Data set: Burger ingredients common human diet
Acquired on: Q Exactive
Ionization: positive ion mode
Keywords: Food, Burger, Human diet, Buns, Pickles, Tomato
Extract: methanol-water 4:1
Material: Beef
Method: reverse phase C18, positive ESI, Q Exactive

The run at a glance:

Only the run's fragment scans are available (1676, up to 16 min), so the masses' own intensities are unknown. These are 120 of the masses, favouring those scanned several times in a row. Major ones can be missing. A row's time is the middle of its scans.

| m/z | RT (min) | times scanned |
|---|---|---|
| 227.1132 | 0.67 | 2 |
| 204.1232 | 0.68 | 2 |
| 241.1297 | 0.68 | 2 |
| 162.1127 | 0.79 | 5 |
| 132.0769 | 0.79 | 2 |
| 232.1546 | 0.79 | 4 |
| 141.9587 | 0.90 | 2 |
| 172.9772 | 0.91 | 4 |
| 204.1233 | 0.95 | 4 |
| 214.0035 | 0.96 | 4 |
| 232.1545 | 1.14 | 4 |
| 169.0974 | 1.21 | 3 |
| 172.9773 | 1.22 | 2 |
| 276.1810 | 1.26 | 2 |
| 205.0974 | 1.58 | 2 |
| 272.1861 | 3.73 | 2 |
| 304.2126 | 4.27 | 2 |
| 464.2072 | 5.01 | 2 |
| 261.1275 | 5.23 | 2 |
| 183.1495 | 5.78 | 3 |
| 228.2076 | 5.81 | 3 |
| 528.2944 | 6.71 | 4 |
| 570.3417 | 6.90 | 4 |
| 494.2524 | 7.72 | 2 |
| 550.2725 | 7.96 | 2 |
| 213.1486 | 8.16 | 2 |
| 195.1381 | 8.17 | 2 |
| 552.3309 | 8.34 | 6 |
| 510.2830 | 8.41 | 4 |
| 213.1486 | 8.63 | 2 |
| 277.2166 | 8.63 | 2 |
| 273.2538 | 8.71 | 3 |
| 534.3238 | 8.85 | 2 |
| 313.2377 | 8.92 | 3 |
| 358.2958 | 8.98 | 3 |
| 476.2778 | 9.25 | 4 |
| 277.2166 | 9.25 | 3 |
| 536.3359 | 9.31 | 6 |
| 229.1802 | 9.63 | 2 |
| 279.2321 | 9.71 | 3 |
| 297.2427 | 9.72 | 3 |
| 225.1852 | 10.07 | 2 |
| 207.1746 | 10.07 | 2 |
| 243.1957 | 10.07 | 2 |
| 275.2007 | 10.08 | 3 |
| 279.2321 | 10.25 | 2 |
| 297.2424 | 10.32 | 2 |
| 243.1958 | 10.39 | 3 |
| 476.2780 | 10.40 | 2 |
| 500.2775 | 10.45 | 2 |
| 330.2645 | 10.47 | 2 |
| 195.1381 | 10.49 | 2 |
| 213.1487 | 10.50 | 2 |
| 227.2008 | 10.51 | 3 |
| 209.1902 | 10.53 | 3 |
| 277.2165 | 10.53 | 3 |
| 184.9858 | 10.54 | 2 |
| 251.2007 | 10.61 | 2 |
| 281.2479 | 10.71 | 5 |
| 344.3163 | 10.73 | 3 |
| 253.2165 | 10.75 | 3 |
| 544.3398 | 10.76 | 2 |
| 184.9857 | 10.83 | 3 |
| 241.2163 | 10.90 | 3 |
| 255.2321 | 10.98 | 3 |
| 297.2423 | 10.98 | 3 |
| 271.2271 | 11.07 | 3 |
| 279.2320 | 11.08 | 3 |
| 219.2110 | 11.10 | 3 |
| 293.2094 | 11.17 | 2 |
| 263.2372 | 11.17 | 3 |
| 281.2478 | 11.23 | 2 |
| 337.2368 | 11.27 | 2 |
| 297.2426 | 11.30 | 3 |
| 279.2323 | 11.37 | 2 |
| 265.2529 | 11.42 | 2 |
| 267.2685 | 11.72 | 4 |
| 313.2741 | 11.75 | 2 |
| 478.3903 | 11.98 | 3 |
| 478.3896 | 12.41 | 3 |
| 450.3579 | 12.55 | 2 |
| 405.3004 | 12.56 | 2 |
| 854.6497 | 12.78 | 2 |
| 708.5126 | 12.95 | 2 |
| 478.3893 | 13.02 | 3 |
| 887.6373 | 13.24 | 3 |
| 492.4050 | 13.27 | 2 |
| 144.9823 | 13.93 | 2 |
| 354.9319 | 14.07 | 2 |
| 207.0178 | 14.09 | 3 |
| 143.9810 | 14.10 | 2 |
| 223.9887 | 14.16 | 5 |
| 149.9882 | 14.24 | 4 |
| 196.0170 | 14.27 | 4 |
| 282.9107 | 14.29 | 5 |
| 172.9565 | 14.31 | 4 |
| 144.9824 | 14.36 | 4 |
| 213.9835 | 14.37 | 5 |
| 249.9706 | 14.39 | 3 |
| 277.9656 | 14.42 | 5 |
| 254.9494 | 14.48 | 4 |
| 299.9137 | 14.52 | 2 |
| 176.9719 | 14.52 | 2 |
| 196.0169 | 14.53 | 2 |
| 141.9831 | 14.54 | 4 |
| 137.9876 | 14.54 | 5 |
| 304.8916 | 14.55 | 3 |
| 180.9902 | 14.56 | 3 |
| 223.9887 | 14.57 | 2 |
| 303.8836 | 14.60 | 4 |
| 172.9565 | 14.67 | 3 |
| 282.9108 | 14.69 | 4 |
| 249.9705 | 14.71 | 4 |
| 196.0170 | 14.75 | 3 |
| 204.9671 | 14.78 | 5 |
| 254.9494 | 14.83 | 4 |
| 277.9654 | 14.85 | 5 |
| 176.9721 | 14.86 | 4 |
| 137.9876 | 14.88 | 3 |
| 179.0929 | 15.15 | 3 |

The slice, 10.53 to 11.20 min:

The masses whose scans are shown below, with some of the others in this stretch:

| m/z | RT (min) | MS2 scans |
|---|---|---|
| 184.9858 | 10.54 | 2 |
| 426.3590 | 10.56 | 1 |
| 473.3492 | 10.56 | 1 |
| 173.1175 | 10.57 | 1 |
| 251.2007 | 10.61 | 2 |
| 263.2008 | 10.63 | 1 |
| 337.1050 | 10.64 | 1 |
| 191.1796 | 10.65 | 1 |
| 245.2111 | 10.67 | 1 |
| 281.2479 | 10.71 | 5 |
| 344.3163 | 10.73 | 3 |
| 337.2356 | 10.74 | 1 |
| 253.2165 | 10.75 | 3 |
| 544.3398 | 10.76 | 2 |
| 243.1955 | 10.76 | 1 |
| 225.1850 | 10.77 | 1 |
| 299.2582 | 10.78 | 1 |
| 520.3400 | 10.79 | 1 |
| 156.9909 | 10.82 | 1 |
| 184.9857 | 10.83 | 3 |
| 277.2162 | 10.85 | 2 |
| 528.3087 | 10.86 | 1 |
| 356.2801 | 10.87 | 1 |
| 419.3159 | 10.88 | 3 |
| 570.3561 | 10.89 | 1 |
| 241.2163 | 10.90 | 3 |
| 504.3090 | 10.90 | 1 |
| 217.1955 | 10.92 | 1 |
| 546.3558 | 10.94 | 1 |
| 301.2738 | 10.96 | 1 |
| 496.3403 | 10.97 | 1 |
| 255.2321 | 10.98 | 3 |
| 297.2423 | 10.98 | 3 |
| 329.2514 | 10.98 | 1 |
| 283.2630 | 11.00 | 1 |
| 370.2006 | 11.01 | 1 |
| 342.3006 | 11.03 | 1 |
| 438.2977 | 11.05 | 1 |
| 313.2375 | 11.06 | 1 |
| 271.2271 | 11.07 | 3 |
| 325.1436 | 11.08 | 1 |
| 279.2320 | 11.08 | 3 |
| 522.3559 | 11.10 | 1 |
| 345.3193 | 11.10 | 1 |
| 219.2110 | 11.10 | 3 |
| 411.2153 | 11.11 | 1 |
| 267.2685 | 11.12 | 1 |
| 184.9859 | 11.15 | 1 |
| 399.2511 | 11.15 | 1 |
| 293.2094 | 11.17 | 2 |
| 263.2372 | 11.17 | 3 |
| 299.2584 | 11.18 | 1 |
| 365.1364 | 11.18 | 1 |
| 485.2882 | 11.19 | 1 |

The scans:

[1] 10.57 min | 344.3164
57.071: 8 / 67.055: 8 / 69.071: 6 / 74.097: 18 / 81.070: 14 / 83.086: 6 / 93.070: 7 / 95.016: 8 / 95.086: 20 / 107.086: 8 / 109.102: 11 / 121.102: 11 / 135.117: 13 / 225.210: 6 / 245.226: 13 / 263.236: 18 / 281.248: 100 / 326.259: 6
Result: C20H42NO3+; most likely C20H38O3 as [M+NH4]+. No structure assigned. Estimated probability 0.95. Likely class: Fatty Acyls.
Peaks: 57.071 C4H9+ | 67.055 C5H7+ | 69.071 C5H9+ | 81.070 C6H9+ | 83.086 C6H11+ | 93.070 C7H9+ | 95.086 C7H11+ | 107.086 C8H11+ | 109.102 C8H13+ | 121.102 C9H13+ | 135.117 C10H15+ | 245.226 C18H29+ | 281.248 C18H33O2+

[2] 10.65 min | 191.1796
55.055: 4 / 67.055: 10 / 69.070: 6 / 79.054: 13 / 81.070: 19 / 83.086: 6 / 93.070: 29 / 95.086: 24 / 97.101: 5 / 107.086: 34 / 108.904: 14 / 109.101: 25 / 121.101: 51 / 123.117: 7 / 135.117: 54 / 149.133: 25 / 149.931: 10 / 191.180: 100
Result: Ion formula C14H23+; adduct and structure open. Estimated probability 1.00.
Peaks: 55.055 C4H7+ | 67.055 C5H7+ | 69.070 C5H9+ | 79.054 C6H7+ | 81.070 C6H9+ | 83.086 C6H11+ | 93.070 C7H9+ (loss of C7H14) | 95.086 C7H11+ (loss of C7H12) | 97.101 C7H13+ (loss of C7H10) | 107.086 C8H11+ (loss of C6H12) | 109.101 C8H13+ (loss of C6H10) | 121.101 C9H13+ (loss of C5H10) | 123.117 C9H15+ (loss of C5H8) | 135.117 C10H15+ (loss of C4H8) | 149.133 C11H17+ (loss of C3H6) | 191.180 C14H23+ precursor

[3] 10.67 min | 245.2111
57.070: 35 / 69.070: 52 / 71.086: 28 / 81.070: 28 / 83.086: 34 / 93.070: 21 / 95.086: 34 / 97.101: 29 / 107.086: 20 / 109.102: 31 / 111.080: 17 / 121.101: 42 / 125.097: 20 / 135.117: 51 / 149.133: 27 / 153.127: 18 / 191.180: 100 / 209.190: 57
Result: Level 3: related to the [M+H]+ ion of 16-hydroxypalmitic acid, O=C(O)CCCCCCCCCCCCCCCO, with -C2H4 (-28.0313 Da). Formula C14H28O3, [M+H]+. Reads as C2H4 fewer (chain two carbons shorter). Treat the relationship as a lead only.
Peaks: 57.070 C4H9+ | 69.070 C5H9+ | 71.086 C5H11+ | 81.070 C6H9+ | 83.086 C6H11+ | 93.070 C7H9+ | 95.086 C7H11+ | 97.101 C7H13+ | 107.086 C8H11+ | 109.102 C8H13+ | 111.080 C7H11O+ | 121.101 C9H13+ | 125.097 C8H13O+ | 149.133 C11H17+ | 191.180 C14H23+ (loss of 3 H2O) | 209.190 C14H25O+ (loss of 2 H2O)

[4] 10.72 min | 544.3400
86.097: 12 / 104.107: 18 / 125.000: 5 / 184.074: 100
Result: [M+H]+ of LPC 20:4, C28H50NO7P (rule-based lipid annotation). Double-bond position and branching are not determined.
Peaks: 86.097 C5H12N+ | 104.107 C5H14NO+ | 125.000 C2H6O4P+ | 184.074 C5H15NO4P+

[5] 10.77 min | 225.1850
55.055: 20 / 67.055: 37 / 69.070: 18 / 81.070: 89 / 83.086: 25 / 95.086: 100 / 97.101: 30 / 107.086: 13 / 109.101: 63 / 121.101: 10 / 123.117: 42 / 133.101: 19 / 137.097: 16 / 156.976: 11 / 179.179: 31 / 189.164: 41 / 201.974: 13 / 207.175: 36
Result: Ion formula C14H25O2+; adduct and structure open. Estimated probability 1.00.
Peaks: 55.055 C4H7+ | 67.055 C5H7+ | 69.070 C5H9+ | 81.070 C6H9+ | 83.086 C6H11+ | 95.086 C7H11+ | 97.101 C7H13+ | 107.086 C8H11+ | 109.101 C8H13+ | 121.101 C9H13+ | 123.117 C9H15+ | 137.097 C9H13O+ (loss of C5H12O) | 179.179 C13H23+ (loss of CH2O2) | 189.164 C14H21+ (loss of 2 H2O) | 207.175 C14H23O+ (loss of H2O)

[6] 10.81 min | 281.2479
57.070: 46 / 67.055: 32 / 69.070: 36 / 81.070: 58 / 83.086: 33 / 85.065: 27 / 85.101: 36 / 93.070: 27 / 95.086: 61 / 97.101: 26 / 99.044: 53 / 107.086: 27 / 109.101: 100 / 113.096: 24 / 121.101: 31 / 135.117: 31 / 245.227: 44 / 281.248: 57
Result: Ion formula C18H33O2+; adduct and structure open. Estimated probability 1.00.
Peaks: 57.070 C4H9+ | 67.055 C5H7+ | 69.070 C5H9+ | 81.070 C6H9+ | 83.086 C6H11+ | 85.065 C5H9O+ | 85.101 C6H13+ | 93.070 C7H9+ | 95.086 C7H11+ | 97.101 C7H13+ | 99.044 C5H7O2+ | 107.086 C8H11+ | 109.101 C8H13+ | 113.096 C7H13O+ | 121.101 C9H13+ | 135.117 C10H15+ | 245.227 C18H29+ (loss of 2 H2O) | 281.248 C18H33O2+ precursor

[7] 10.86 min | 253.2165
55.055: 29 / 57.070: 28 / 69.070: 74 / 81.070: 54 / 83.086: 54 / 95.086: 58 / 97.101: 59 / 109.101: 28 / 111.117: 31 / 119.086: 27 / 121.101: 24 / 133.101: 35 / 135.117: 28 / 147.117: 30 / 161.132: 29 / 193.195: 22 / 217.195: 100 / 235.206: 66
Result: Tentatively the lipid FA 16:1;O (C16H30O3, [M+H-H2O]+). Estimated probability 0.66.
Peaks: 55.055 C4H7+ | 57.070 C4H9+ | 69.070 C5H9+ | 81.070 C6H9+ | 83.086 C6H11+ | 95.086 C7H11+ | 97.101 C7H13+ | 109.101 C8H13+ | 111.117 C8H15+ | 119.086 C9H11+ | 121.101 C9H13+ | 133.101 C10H13+ | 135.117 C10H15+ | 193.195 C14H25+ (loss of C2H4O2) | 217.195 C16H25+ (loss of 2 H2O) | 235.206 C16H27O+ (loss of H2O)

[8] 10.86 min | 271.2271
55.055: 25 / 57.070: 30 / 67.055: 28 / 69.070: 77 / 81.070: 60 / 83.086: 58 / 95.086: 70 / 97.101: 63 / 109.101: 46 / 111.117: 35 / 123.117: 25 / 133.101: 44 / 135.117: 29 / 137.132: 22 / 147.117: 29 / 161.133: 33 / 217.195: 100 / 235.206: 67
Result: Level 3: related to the [M+H]+ ion of 12-Hydroxy lauric acid, O=C(O)CCCCCCCCCCCO, with +C4H6 (+54.0470 Da). Ion C16H31O3+, neutral C16H30O3. Treat the relationship as a lead only.
Peaks: 55.055 C4H7+ | 57.070 C4H9+ | 67.055 C5H7+ | 69.070 C5H9+ | 81.070 C6H9+ | 83.086 C6H11+ | 95.086 C7H11+ | 97.101 C7H13+ | 109.101 C8H13+ | 111.117 C8H15+ | 123.117 C9H15+ | 133.101 C10H13+ | 135.117 C10H15+ | 137.132 C10H17+ | 147.117 C11H15+ | 217.195 C16H25+ (loss of 3 H2O) | 235.206 C16H27O+ (loss of 2 H2O)

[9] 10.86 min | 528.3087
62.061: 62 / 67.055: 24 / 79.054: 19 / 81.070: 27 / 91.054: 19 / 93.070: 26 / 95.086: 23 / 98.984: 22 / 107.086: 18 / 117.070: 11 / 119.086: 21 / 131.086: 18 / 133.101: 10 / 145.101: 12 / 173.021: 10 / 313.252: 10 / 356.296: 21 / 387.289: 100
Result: LPE 22:5, C27H46NO7P, [M+H]+; lysophosphatidylethanolamine by its class-specific fragments. The chain is known only by its carbons and double bonds.
Peaks: 62.061 C2H8NO+ | 67.055 C5H7+ | 79.054 C6H7+ | 81.070 C6H9+ | 91.054 C7H7+ | 93.070 C7H9+ | 95.086 C7H11+ | 98.984 H4O4P+ | 107.086 C8H11+ | 117.070 C9H9+ | 119.086 C9H11+ | 131.086 C10H11+ | 133.101 C10H13+ | 145.101 C11H13+ | 173.021 C3H10O6P+ | 356.296 C24H38NO+ | 387.289 C25H39O3+

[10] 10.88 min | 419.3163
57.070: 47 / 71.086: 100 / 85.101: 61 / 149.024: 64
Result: Level 4: C26H42O4 | [M+H]+.
Peaks: 57.070 C4H9+ | 71.086 C5H11+ | 85.101 C6H13+ | 149.024 C8H5O3+

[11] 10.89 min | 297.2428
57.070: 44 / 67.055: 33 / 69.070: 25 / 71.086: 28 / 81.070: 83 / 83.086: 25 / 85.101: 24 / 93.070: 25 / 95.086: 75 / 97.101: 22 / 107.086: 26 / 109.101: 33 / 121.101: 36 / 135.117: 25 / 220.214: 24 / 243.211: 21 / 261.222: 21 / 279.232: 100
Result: Ion formula C18H33O3+; adduct and structure open. Estimated probability 1.00.
Peaks: 57.070 C4H9+ | 67.055 C5H7+ | 69.070 C5H9+ | 71.086 C5H11+ | 81.070 C6H9+ | 83.086 C6H11+ | 85.101 C6H13+ | 93.070 C7H9+ | 95.086 C7H11+ | 97.101 C7H13+ | 107.086 C8H11+ | 109.101 C8H13+ | 121.101 C9H13+ | 135.117 C10H15+ | 243.211 C18H27+ (loss of 3 H2O) | 261.222 C18H29O+ (loss of 2 H2O) | 279.232 C18H31O2+ (loss of H2O)

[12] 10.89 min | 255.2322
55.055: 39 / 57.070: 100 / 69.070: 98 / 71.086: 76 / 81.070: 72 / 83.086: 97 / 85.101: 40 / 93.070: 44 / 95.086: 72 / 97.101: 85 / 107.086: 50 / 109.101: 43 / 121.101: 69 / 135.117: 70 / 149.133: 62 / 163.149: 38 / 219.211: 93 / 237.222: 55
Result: Ion formula C16H31O2+; adduct and structure open. Estimated probability 1.00. Likely class: Fatty Acyls.
Peaks: 55.055 C4H7+ | 57.070 C4H9+ | 69.070 C5H9+ | 71.086 C5H11+ | 81.070 C6H9+ | 83.086 C6H11+ | 85.101 C6H13+ | 93.070 C7H9+ | 95.086 C7H11+ | 97.101 C7H13+ | 107.086 C8H11+ | 109.101 C8H13+ | 121.101 C9H13+ | 135.117 C10H15+ | 219.211 C16H27+ (loss of 2 H2O) | 237.222 C16H29O+ (loss of H2O)

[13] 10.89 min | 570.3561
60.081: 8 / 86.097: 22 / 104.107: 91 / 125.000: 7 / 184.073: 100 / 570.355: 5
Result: lysophosphatidylcholine; LPC 22:5; C30H52NO7P; [M+H]+.
Peaks: 60.081 C3H10N+ | 86.097 C5H12N+ | 104.107 C5H14NO+ | 125.000 C2H6O4P+ | 184.073 C5H15NO4P+ | 570.355 C30H53NO7P+ precursor

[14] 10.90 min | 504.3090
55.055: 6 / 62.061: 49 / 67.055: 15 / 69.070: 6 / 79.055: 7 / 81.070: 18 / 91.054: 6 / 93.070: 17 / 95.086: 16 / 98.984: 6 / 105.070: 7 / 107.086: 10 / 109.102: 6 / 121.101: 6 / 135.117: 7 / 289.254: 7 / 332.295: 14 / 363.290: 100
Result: Lipid: LPE 20:3 (C25H46NO7P, [M+H]+).
Peaks: 55.055 C4H7+ | 62.061 C2H8NO+ | 67.055 C5H7+ | 69.070 C5H9+ | 79.055 C6H7+ | 81.070 C6H9+ | 91.054 C7H7+ | 93.070 C7H9+ | 95.086 C7H11+ | 98.984 H4O4P+ | 105.070 C8H9+ | 107.086 C8H11+ | 109.102 C8H13+ | 121.101 C9H13+ | 135.117 C10H15+ | 289.254 C20H33O+ | 332.295 C22H38NO+ | 363.290 C23H39O3+

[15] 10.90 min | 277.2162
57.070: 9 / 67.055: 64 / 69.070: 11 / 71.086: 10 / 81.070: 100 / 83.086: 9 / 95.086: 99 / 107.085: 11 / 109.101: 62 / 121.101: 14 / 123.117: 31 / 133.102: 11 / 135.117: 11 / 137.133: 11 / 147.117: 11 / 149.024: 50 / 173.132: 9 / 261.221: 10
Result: Ion formula C18H29O2+; adduct and structure open. Estimated probability 1.00. Likely class: Fatty Acyls.
Peaks: 57.070 C4H9+ | 67.055 C5H7+ | 69.070 C5H9+ | 71.086 C5H11+ | 81.070 C6H9+ | 83.086 C6H11+ | 95.086 C7H11+ | 107.085 C8H11+ | 109.101 C8H13+ | 121.101 C9H13+ | 123.117 C9H15+ | 133.102 C10H13+ | 135.117 C10H15+ | 137.133 C10H17+ | 147.117 C11H15+ | 173.132 C13H17+

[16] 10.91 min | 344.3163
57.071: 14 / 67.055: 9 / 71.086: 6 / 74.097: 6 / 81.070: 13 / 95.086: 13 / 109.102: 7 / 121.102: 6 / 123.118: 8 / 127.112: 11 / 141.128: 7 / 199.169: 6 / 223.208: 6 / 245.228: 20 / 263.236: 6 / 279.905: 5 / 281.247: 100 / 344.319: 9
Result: C20H42NO3+; most likely C20H38O3 as [M+NH4]+. No structure assigned. Estimated probability 0.91.
Peaks: 57.071 C4H9+ | 67.055 C5H7+ | 71.086 C5H11+ | 81.070 C6H9+ | 95.086 C7H11+ | 109.102 C8H13+ | 121.102 C9H13+ | 123.118 C9H15+ | 127.112 C8H15O+ | 141.128 C9H17O+ | 199.169 C12H23O2+ | 281.247 C18H33O2+ | 344.319 C20H42NO3+ precursor

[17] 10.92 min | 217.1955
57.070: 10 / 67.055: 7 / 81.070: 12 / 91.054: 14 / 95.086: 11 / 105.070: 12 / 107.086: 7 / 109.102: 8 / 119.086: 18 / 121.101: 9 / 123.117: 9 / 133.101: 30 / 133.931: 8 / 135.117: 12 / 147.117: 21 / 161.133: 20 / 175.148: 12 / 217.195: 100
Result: Ion formula C16H25+; adduct and structure open. Estimated probability 1.00.
Peaks: 57.070 C4H9+ | 67.055 C5H7+ | 81.070 C6H9+ | 91.054 C7H7+ | 95.086 C7H11+ | 105.070 C8H9+ | 107.086 C8H11+ | 109.102 C8H13+ | 119.086 C9H11+ (loss of C7H14) | 121.101 C9H13+ (loss of C7H12) | 123.117 C9H15+ (loss of C7H10) | 133.101 C10H13+ (loss of C6H12) | 135.117 C10H15+ (loss of C6H10) | 147.117 C11H15+ (loss of C5H10) | 161.133 C12H17+ (loss of C4H8) | 175.148 C13H19+ (loss of C3H6) | 217.195 C16H25+ precursor

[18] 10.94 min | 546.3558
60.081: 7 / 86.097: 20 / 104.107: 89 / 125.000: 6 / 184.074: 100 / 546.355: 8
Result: LPC 20:3, C28H52NO7P, [M+H]+; lysophosphatidylcholine by its class-specific fragments.
Peaks: 60.081 C3H10N+ | 86.097 C5H12N+ | 104.107 C5H14NO+ | 125.000 C2H6O4P+ | 184.074 C5H15NO4P+ | 546.355 C28H53NO7P+ precursor

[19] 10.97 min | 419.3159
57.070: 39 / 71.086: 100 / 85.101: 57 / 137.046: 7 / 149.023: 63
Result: Ion C26H43O4+; neutral C26H42O4, RDBE 6; structure open.
Peaks: 57.070 C4H9+ | 71.086 C5H11+ | 85.101 C6H13+ | 149.023 C8H5O3+

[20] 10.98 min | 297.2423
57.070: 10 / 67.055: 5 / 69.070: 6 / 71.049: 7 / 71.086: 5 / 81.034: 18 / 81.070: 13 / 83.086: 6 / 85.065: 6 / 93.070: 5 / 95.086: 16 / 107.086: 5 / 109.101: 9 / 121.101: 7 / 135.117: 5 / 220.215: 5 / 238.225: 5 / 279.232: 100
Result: Ion formula C18H33O3+; adduct and structure open. Estimated probability 0.99.
Peaks: 57.070 C4H9+ | 67.055 C5H7+ | 69.070 C5H9+ | 71.049 C4H7O+ | 71.086 C5H11+ | 81.034 C5H5O+ | 81.070 C6H9+ | 83.086 C6H11+ | 85.065 C5H9O+ | 93.070 C7H9+ | 95.086 C7H11+ | 107.086 C8H11+ | 109.101 C8H13+ | 121.101 C9H13+ | 135.117 C10H15+ | 279.232 C18H31O2+ (loss of H2O)

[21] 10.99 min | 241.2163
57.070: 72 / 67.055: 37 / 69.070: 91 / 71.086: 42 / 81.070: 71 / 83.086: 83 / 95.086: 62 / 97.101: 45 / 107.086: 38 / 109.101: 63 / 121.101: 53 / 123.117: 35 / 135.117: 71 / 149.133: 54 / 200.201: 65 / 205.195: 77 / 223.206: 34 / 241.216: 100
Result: Ion formula C15H29O2+; adduct and structure open. Estimated probability 1.00.
Peaks: 57.070 C4H9+ | 67.055 C5H7+ | 69.070 C5H9+ | 71.086 C5H11+ | 81.070 C6H9+ | 83.086 C6H11+ | 95.086 C7H11+ | 97.101 C7H13+ | 107.086 C8H11+ | 109.101 C8H13+ | 121.101 C9H13+ | 123.117 C9H15+ | 205.195 C15H25+ (loss of 2 H2O) | 223.206 C15H27O+ (loss of H2O) | 241.216 C15H29O2+ precursor

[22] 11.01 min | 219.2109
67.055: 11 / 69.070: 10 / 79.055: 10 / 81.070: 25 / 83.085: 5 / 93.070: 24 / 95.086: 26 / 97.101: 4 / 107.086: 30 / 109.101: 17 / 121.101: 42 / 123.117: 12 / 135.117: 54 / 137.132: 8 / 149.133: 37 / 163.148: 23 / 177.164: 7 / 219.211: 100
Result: Ion formula C16H27+; adduct and structure open. Estimated probability 1.00.
Peaks: 67.055 C5H7+ | 69.070 C5H9+ | 79.055 C6H7+ | 81.070 C6H9+ | 83.085 C6H11+ | 93.070 C7H9+ | 95.086 C7H11+ | 97.101 C7H13+ | 107.086 C8H11+ | 109.101 C8H13+ | 121.101 C9H13+ (loss of C7H14) | 123.117 C9H15+ (loss of C7H12) | 135.117 C10H15+ (loss of C6H12) | 137.132 C10H17+ (loss of C6H10) | 149.133 C11H17+ (loss of C5H10) | 163.148 C12H19+ (loss of C4H8) | 177.164 C13H21+ (loss of C3H6) | 219.211 C16H27+ precursor

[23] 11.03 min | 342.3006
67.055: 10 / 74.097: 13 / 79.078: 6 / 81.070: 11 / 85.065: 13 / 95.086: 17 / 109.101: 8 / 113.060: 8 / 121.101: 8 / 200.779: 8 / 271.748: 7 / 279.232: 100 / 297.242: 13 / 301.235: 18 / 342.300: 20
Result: Best ion formula, uncertain: C20H40NO3+. Estimated probability 0.72.
Peaks: 67.055 C5H7+ | 81.070 C6H9+ | 85.065 C5H9O+ | 95.086 C7H11+ | 109.101 C8H13+ | 113.060 C6H9O2+ | 121.101 C9H13+ | 279.232 C18H31O2+ | 342.300 C20H40NO3+ precursor

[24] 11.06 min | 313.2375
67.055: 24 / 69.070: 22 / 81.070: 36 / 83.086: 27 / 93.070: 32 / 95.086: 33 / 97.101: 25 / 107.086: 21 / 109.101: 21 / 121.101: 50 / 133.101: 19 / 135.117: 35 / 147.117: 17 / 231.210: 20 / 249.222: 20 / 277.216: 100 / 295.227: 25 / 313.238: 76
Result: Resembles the [M+H-H2O]+ spectrum of FA 18:2;O3 (m/z 311.2217); the precursor differs by +H2. Ion formula C18H33O4+. Likely change: two more hydrogens (a reduced form). The scaffold is a hypothesis.
Peaks: 67.055 C5H7+ | 69.070 C5H9+ | 81.070 C6H9+ | 83.086 C6H11+ | 93.070 C7H9+ | 95.086 C7H11+ | 97.101 C7H13+ | 107.086 C8H11+ | 109.101 C8H13+ | 121.101 C9H13+ | 133.101 C10H13+ | 135.117 C10H15+ | 147.117 C11H15+ | 231.210 C17H27+ | 277.216 C18H29O2+ (loss of 2 H2O) | 295.227 C18H31O3+ (loss of H2O) | 313.238 C18H33O4+ precursor

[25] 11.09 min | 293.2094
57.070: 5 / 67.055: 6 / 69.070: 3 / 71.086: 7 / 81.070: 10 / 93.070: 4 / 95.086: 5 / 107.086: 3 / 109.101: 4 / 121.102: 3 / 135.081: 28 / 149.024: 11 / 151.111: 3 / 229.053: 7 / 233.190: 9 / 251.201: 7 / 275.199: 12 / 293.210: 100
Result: Precursor loses H2O to 275.199. Small ions: 109.101 C8H13+, 95.086 C7H11+, 93.070 C7H9+, 81.070 C6H9+, 71.086 C5H11+, 69.070 C5H9+, 67.055 C5H7+, 57.070 C4H9+. Tentative formulas, best first: C16H30NaO3+, score 0.12.

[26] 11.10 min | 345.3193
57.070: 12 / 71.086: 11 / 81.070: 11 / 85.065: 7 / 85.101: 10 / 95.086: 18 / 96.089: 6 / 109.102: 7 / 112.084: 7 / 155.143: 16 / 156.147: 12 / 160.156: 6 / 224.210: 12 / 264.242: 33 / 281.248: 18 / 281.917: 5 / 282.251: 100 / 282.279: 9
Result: Ion formula C20H42NO3+; adduct and structure open. What was isolated is the M+1 isotope of that ion.

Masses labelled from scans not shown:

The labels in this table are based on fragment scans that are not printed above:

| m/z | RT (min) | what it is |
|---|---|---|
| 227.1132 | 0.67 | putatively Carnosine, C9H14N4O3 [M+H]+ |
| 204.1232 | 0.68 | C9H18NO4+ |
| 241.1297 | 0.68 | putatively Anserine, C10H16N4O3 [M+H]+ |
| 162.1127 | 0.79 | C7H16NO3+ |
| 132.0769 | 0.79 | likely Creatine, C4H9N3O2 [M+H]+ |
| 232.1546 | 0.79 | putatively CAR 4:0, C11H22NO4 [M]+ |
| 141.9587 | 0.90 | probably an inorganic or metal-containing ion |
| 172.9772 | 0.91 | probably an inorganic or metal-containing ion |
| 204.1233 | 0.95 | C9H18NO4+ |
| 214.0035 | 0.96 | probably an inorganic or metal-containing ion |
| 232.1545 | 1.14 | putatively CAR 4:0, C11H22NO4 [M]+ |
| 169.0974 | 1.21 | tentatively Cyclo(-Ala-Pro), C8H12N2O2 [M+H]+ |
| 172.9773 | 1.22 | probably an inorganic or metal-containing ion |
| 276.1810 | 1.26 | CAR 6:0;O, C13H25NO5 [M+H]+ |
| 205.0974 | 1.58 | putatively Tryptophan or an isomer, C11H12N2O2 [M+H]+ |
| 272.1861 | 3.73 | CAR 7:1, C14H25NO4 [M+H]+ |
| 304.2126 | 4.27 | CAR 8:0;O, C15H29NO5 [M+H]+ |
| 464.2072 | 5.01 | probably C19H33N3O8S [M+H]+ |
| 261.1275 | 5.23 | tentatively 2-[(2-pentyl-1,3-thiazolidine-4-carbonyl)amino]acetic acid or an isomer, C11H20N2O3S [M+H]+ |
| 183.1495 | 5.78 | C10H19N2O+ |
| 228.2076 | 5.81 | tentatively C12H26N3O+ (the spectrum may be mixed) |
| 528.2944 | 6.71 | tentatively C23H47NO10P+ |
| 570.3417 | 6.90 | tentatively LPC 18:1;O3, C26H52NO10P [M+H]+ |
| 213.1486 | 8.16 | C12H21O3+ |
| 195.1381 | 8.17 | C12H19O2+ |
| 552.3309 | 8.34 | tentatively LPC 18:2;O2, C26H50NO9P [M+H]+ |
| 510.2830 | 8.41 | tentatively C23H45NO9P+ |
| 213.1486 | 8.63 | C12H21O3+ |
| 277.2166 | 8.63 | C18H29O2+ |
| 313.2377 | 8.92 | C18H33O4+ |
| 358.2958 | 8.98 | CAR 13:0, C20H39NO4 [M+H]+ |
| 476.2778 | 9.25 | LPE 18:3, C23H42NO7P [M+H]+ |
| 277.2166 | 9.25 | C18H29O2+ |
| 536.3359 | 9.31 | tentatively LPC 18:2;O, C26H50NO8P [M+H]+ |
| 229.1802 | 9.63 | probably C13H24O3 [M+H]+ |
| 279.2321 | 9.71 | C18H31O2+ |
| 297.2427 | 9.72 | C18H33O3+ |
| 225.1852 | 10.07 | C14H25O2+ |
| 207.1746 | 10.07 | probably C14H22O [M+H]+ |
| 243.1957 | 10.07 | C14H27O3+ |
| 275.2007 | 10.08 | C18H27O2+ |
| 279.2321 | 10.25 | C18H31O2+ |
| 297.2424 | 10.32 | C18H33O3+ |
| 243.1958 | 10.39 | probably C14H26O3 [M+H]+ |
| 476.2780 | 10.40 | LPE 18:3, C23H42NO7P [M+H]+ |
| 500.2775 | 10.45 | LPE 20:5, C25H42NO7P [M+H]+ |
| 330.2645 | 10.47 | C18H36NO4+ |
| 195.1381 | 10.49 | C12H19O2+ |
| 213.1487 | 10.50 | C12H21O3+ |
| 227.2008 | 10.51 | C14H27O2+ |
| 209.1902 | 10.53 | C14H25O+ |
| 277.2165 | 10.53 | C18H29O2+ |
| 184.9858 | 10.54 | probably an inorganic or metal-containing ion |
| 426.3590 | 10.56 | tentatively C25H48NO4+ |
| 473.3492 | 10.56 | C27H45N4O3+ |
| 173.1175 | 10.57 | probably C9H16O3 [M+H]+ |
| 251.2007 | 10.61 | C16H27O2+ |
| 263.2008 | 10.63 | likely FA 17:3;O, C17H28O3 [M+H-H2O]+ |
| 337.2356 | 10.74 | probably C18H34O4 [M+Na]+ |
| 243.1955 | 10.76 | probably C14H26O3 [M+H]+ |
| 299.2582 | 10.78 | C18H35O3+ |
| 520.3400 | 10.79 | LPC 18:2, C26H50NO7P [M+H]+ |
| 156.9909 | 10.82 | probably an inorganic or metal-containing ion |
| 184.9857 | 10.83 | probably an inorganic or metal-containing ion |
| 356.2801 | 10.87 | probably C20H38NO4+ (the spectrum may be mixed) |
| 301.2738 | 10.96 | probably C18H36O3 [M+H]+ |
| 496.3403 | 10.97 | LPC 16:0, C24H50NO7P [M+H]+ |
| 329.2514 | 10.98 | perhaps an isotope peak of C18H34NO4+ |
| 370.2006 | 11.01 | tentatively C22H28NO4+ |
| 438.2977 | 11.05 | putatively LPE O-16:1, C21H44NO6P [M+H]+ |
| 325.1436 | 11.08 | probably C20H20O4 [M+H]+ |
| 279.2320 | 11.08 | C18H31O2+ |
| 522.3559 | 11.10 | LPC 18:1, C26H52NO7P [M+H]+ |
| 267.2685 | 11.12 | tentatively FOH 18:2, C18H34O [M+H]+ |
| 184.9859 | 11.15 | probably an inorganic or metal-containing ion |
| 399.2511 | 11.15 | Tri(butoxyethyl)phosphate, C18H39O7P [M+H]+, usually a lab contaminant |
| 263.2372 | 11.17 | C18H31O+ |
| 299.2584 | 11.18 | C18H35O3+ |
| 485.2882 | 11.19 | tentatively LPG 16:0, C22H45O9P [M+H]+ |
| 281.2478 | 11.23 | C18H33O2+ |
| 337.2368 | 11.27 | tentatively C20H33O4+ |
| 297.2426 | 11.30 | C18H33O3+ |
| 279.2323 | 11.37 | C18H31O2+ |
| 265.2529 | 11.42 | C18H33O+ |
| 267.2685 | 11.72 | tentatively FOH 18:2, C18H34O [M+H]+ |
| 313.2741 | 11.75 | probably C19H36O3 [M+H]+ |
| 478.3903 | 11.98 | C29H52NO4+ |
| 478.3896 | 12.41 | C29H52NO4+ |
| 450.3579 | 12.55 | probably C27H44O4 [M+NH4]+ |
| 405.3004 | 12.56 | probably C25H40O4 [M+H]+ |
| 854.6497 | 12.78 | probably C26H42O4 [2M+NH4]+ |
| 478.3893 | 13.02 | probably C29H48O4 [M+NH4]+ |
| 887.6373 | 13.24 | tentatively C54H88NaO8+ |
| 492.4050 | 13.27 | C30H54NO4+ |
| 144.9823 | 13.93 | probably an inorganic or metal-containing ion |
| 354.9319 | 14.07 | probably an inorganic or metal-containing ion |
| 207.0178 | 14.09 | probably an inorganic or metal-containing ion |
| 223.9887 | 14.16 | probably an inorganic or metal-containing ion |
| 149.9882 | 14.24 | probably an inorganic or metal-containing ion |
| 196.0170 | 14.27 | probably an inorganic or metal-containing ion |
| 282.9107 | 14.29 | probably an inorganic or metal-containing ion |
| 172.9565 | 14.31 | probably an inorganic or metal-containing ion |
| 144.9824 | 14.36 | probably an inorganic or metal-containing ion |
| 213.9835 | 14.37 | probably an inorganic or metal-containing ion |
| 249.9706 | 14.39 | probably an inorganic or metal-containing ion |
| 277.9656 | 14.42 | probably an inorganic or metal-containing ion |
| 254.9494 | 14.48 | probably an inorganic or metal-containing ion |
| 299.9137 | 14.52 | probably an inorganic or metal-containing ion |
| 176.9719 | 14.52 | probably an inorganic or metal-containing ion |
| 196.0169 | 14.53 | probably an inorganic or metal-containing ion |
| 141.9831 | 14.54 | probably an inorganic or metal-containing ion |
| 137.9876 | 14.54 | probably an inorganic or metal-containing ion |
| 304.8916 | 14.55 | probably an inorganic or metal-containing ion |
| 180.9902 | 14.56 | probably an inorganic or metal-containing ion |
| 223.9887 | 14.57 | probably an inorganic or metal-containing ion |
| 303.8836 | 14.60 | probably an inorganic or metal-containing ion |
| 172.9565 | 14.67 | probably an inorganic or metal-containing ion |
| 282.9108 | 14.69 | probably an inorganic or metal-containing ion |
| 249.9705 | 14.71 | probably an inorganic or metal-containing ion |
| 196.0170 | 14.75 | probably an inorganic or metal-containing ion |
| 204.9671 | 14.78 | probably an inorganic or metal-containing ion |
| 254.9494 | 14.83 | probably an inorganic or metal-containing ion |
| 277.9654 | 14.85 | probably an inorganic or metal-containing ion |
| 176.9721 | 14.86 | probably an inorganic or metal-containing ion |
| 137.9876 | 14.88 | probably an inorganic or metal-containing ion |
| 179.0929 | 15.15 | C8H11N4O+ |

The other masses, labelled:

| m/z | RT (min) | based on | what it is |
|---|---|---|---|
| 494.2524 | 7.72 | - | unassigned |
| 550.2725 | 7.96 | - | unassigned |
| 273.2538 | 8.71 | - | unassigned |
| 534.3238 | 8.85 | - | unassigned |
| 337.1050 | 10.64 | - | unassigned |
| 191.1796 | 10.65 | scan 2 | C14H23+ |
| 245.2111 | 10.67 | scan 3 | probably C14H28O3 [M+H]+ |
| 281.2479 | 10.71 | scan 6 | C18H33O2+ |
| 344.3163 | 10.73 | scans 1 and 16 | probably C20H38O3 [M+NH4]+ |
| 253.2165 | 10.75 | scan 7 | tentatively FA 16:1;O, C16H30O3 [M+H-H2O]+ |
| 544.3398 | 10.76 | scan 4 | LPC 20:4, C28H50NO7P [M+H]+ |
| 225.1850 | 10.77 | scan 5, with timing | probably [M+H-H2O]+ of the molecule that gives 243.1955 (C14H26O3) |
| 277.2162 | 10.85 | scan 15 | C18H29O2+ |
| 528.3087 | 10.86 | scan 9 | LPE 22:5, C27H46NO7P [M+H]+ |
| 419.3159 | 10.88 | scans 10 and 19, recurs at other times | probably C26H42O4 [M+H]+ (perhaps background, or a peak's tail) |
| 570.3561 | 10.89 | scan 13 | LPC 22:5, C30H52NO7P [M+H]+ |
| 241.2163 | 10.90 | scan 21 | C15H29O2+ |
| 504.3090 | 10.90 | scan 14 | LPE 20:3, C25H46NO7P [M+H]+ |
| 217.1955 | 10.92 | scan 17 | C16H25+ |
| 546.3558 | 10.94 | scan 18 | LPC 20:3, C28H52NO7P [M+H]+ |
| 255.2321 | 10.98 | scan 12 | C16H31O2+ |
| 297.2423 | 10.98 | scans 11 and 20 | C18H33O3+ |
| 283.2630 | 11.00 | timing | probably [M+H-H2O]+ of the molecule that gives 301.2738 (C18H36O3) |
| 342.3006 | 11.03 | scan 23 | tentatively C20H40NO3+ |
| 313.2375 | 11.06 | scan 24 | C18H33O4+ |
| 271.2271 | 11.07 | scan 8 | probably C16H30O3 [M+H]+ |
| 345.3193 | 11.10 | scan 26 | perhaps an isotope peak of C20H42NO3+ |
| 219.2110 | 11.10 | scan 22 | C16H27+ |
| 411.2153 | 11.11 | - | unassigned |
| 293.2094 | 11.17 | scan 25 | unassigned |
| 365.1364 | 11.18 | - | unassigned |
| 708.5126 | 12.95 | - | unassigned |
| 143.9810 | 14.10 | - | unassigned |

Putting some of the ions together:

- At 10.76 min, 2 masses probably come from one molecule, C14H26O3: 243.1955 [M+H]+ and 225.1850 [M+H-H2O]+.
- At 10.96 min, 2 masses probably come from one molecule, C18H36O3: 301.2738 [M+H]+ and 283.2630 [M+H-H2O]+.